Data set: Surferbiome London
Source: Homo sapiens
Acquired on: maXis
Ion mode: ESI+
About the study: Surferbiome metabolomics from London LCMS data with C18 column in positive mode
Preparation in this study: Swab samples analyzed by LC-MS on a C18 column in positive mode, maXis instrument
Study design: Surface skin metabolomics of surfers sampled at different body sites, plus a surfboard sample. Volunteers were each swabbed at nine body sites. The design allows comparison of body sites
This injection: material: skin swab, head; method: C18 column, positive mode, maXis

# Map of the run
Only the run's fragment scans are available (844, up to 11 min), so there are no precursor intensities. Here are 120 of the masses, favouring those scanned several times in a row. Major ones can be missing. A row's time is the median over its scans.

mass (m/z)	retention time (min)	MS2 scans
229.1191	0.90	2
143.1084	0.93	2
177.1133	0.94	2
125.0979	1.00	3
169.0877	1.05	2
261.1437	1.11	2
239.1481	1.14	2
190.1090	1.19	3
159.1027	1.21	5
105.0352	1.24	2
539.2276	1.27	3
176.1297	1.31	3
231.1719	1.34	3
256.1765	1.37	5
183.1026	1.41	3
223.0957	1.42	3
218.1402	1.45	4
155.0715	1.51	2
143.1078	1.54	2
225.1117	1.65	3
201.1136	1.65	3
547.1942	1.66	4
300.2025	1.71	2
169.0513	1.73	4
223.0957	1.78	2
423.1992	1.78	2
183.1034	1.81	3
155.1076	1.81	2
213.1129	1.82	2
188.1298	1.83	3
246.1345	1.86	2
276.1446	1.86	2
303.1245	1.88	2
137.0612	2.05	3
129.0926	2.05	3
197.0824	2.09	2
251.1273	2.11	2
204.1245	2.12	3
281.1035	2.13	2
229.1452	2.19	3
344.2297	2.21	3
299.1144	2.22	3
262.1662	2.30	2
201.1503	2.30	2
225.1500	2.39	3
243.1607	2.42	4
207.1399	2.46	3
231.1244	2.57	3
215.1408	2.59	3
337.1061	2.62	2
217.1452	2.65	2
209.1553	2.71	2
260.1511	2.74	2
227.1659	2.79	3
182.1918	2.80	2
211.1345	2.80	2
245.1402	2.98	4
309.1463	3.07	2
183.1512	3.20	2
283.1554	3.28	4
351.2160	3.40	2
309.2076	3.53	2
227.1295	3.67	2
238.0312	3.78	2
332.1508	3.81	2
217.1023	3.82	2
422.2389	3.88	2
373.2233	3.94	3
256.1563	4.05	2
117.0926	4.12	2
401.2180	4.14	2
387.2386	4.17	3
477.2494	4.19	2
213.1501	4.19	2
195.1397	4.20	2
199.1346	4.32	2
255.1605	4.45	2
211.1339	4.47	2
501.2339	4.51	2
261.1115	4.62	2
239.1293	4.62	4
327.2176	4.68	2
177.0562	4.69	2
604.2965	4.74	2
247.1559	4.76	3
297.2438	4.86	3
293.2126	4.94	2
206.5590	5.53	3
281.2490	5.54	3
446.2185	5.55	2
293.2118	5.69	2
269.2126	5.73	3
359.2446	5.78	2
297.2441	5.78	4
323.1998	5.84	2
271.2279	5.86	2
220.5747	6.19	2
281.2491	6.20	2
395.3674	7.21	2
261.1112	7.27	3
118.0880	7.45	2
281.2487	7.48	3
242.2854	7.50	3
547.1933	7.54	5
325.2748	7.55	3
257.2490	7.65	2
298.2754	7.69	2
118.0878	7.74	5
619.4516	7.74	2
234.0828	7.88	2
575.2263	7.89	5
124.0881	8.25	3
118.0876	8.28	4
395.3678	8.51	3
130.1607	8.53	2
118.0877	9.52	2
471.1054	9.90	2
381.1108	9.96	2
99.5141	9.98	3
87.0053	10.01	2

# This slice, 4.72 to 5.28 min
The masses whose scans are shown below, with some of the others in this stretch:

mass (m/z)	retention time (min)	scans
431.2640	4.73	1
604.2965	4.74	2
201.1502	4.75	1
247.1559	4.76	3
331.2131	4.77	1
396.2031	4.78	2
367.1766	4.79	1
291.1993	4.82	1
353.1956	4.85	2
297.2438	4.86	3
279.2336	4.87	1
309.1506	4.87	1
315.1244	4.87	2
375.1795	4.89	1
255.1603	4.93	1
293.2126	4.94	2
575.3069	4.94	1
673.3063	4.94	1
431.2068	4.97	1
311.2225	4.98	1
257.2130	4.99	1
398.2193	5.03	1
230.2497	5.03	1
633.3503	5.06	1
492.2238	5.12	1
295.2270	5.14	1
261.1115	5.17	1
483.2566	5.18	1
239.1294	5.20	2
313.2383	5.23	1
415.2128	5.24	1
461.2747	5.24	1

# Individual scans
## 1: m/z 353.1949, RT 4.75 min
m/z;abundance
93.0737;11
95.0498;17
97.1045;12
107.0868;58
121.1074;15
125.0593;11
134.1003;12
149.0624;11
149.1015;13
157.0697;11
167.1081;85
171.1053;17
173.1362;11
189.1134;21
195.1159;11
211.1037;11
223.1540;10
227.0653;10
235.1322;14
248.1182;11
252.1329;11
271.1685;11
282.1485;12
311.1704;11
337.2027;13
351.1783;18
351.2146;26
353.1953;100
Tentative composition C19H29O6+. A better scan would help confirm this.

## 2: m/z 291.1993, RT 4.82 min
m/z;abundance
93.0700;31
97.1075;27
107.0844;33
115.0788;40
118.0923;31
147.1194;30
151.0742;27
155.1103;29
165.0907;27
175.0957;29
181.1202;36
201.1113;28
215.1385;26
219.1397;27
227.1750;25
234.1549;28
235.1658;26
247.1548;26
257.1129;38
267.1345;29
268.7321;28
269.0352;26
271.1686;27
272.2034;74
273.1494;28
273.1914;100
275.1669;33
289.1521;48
Not annotated.

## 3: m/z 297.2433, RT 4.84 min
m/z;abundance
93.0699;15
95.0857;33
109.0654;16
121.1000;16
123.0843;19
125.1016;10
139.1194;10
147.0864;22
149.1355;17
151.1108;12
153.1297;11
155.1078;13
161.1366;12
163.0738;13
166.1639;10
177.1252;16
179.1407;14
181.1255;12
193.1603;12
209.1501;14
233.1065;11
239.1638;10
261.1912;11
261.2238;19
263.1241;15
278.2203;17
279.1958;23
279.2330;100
Composition C18H33O3+; not identified further.

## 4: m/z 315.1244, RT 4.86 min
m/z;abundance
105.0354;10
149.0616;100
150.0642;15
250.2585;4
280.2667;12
Tentative composition C18H19O5+. A better scan would help confirm this. Much of the strong signal is not assigned to this ion.

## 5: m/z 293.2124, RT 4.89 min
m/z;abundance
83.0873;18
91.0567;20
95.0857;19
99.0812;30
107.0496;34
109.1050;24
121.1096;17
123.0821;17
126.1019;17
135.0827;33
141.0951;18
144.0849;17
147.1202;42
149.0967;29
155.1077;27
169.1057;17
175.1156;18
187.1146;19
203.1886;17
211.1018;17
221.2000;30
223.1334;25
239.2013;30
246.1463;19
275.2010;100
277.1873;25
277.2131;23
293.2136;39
Composition C18H29O3+; not identified further. A better scan would help confirm this. Much of the strong signal is not assigned to this ion.

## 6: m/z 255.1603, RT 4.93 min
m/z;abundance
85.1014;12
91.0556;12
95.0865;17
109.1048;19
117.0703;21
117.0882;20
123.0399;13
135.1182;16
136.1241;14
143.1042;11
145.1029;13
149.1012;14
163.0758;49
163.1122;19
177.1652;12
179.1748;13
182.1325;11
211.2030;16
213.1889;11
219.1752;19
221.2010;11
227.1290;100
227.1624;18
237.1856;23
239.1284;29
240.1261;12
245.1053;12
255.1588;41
Neutral losses: C2H4 to 227.1290. Small ions: 85.1014 C6H13+.

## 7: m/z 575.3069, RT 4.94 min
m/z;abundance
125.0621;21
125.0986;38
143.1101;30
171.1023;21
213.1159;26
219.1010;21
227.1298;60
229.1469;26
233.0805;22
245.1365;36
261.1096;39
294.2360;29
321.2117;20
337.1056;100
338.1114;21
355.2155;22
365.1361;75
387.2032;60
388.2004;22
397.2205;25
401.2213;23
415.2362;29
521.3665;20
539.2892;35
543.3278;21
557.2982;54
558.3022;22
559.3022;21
Composition C28H47O12+; not identified further. A better scan would help confirm this.

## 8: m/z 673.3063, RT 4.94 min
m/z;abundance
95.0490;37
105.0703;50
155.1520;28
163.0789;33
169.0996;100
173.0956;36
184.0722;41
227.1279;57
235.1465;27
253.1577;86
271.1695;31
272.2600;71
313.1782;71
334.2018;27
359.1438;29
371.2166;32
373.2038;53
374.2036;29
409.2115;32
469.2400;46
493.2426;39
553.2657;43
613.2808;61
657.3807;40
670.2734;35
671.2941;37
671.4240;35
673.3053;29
Neutral losses: C2H4O2 to 613.2808, C6H12O6 to 493.2426. Small ions: 105.0703 C8H9+, 95.0490 C6H7O+.

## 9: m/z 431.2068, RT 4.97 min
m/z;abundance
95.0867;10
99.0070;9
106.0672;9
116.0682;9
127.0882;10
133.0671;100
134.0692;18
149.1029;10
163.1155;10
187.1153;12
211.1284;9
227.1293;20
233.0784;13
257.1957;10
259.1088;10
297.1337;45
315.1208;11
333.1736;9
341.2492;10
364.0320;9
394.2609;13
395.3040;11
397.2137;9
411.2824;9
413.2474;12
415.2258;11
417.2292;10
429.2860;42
Tentative composition C24H31O7+. Much of the strong signal is not assigned to this ion.

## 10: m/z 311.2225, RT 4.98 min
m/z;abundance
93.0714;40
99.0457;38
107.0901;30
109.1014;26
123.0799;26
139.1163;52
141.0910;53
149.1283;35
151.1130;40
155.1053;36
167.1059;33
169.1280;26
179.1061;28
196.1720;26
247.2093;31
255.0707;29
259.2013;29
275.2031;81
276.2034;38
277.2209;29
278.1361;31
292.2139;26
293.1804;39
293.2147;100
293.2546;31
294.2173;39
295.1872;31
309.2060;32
Tentative composition C18H31O4+. Much of the strong signal is not assigned to this ion.

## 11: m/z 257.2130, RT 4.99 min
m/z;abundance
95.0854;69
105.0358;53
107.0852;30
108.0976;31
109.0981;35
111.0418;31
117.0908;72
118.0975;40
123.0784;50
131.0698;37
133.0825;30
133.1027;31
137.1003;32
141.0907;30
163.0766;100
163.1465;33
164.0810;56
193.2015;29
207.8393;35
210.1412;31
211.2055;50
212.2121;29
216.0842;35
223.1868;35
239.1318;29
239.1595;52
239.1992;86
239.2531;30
Tentative composition C15H29O3+. A better scan would help confirm this. Much of the strong signal is not assigned to this ion.

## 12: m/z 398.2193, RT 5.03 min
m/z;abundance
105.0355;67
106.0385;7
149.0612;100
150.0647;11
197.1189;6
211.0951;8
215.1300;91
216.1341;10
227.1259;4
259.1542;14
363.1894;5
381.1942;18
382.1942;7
Tentative composition C20H32NO7+. A better scan would help confirm this. Much of the strong signal is not assigned to this ion.

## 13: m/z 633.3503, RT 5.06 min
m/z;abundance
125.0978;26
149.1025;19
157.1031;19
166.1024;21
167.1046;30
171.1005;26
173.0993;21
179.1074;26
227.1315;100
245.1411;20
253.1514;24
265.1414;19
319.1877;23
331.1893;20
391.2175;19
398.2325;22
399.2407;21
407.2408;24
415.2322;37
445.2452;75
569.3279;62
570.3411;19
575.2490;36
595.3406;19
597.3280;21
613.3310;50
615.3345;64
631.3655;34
Neutral losses: H2O to 615.3345, 2 H2O to 597.3280.

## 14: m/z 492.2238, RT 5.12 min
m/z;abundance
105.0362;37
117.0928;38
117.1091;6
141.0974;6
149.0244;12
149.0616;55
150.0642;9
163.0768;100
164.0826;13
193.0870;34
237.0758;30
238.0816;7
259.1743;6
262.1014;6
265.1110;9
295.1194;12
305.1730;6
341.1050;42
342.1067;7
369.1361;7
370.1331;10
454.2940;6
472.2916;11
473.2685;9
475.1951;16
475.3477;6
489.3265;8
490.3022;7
Tentative composition C25H34NO9+. This ion alone may not settle the call.

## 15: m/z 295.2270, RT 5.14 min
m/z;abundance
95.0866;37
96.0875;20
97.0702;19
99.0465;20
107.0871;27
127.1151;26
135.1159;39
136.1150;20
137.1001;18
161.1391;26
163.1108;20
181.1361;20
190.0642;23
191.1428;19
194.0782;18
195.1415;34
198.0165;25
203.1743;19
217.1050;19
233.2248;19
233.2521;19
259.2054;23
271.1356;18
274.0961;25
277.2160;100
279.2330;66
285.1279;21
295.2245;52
Composition C18H31O3+; not identified further. Much of the strong signal is not assigned to this ion.

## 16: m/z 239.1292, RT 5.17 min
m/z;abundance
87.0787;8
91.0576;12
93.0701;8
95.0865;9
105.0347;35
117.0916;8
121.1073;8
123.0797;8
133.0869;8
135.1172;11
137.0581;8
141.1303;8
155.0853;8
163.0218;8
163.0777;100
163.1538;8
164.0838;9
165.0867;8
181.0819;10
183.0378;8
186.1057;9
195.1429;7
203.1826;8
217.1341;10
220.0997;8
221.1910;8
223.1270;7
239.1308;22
Composition C13H19O4+; not identified further. A better scan would help confirm this. Much of the strong signal is not assigned to this ion.

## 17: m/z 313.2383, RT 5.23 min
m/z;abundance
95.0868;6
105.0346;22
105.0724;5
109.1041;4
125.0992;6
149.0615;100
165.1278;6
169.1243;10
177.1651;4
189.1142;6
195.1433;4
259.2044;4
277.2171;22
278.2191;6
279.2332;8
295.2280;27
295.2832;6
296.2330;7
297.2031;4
Tentative composition C18H33O4+. Much of the strong signal is not assigned to this ion.

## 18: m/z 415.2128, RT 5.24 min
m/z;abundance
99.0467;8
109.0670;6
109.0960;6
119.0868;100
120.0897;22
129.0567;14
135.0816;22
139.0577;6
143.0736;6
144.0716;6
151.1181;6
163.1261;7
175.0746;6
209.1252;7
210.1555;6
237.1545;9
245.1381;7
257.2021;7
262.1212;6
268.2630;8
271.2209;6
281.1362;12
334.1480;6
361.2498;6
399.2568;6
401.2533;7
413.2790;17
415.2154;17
Tentative composition C24H31O6+.

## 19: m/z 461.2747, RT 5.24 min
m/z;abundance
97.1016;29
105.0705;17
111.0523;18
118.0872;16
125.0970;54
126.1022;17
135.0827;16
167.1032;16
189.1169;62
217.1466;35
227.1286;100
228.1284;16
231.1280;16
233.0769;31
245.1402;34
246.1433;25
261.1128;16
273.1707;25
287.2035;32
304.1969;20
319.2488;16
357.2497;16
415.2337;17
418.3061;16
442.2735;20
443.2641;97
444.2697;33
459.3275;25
Tentative composition C23H41O9+. A better scan would help confirm this. Much of the strong signal is not assigned to this ion.

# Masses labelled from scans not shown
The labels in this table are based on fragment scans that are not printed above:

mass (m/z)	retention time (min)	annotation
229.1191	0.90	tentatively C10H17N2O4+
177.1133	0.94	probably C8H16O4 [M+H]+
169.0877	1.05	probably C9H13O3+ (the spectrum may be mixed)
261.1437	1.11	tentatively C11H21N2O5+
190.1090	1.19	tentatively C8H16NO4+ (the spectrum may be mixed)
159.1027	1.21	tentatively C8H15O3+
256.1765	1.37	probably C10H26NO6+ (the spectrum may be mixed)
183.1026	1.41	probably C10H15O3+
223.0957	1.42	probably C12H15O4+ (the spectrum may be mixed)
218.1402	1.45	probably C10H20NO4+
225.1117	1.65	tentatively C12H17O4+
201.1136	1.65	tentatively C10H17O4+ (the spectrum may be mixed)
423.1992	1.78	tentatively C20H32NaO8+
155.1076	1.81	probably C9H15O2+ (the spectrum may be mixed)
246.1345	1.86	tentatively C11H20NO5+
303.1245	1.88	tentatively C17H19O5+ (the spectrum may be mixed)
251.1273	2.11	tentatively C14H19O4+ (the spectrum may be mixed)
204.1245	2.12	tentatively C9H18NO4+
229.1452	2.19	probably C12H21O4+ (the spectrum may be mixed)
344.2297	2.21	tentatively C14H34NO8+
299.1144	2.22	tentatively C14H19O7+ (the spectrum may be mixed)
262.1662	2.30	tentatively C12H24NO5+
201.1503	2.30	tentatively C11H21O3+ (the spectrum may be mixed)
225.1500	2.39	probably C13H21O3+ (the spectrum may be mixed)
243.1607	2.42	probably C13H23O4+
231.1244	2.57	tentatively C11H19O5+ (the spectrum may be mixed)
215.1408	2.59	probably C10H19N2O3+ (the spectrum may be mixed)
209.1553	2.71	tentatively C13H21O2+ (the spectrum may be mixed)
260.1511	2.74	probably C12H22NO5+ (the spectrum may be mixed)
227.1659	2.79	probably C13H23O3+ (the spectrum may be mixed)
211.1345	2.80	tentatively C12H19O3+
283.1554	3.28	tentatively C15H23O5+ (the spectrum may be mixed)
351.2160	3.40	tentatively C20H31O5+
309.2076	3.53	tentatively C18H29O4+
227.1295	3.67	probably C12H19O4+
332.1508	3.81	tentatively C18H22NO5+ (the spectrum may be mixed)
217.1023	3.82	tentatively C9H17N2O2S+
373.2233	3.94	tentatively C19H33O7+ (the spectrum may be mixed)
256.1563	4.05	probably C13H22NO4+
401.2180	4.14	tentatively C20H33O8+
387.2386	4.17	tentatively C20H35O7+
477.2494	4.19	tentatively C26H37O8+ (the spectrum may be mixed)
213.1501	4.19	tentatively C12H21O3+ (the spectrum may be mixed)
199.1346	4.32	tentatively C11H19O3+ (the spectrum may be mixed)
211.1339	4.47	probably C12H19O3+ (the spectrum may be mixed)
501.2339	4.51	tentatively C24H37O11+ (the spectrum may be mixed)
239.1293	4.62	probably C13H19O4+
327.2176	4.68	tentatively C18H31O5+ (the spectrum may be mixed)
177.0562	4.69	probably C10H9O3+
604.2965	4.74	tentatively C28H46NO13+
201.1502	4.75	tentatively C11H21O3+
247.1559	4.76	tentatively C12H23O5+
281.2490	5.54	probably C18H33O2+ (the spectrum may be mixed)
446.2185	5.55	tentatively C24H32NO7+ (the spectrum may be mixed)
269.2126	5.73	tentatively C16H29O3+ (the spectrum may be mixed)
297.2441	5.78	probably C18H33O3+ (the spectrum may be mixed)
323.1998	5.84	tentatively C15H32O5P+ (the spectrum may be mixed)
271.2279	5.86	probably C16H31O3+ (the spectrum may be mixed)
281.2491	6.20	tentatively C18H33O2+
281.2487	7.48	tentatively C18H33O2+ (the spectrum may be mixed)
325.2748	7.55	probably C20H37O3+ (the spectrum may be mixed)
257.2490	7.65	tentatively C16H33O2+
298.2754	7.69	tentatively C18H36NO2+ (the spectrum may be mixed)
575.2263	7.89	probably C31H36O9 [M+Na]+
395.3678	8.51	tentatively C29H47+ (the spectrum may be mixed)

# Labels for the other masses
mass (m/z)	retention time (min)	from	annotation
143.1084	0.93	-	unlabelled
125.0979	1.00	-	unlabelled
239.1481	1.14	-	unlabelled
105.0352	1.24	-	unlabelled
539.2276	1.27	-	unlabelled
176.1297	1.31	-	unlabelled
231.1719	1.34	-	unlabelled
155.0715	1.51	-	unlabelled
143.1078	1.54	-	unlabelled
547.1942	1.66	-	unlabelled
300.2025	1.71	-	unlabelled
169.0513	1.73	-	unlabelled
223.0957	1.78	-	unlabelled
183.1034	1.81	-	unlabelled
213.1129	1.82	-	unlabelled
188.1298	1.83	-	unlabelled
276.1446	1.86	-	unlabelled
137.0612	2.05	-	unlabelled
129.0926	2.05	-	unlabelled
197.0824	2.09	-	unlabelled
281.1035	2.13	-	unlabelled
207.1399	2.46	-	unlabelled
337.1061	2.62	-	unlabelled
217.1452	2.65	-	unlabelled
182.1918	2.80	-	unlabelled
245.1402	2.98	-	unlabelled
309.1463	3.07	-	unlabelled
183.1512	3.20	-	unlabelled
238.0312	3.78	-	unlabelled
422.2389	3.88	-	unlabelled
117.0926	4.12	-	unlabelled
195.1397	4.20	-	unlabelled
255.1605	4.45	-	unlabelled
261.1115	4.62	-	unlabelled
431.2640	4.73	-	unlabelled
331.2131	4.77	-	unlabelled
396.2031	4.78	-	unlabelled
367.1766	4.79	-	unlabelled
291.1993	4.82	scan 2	unlabelled
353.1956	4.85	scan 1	tentatively C19H29O6+
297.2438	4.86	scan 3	probably C18H33O3+
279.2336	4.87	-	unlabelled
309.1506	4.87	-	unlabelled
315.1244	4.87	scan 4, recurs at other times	tentatively C18H19O5+ (the spectrum may be mixed) (perhaps background, or a peak's tail)
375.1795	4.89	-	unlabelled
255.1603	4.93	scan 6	unlabelled
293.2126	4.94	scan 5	probably C18H29O3+ (the spectrum may be mixed)
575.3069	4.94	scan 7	probably C28H47O12+
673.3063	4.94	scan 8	unlabelled
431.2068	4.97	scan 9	tentatively C24H31O7+ (the spectrum may be mixed)
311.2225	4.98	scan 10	tentatively C18H31O4+ (the spectrum may be mixed)
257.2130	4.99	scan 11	tentatively C15H29O3+ (the spectrum may be mixed)
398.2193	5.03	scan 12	tentatively C20H32NO7+ (the spectrum may be mixed)
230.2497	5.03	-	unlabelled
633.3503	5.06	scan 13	unlabelled
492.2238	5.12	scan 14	tentatively C25H34NO9+
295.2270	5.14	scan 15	probably C18H31O3+ (the spectrum may be mixed)
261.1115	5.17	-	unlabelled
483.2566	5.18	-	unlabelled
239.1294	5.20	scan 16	probably C13H19O4+ (the spectrum may be mixed)
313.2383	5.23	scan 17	tentatively C18H33O4+ (the spectrum may be mixed)
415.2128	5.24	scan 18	tentatively C24H31O6+
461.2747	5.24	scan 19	tentatively C23H41O9+ (the spectrum may be mixed)
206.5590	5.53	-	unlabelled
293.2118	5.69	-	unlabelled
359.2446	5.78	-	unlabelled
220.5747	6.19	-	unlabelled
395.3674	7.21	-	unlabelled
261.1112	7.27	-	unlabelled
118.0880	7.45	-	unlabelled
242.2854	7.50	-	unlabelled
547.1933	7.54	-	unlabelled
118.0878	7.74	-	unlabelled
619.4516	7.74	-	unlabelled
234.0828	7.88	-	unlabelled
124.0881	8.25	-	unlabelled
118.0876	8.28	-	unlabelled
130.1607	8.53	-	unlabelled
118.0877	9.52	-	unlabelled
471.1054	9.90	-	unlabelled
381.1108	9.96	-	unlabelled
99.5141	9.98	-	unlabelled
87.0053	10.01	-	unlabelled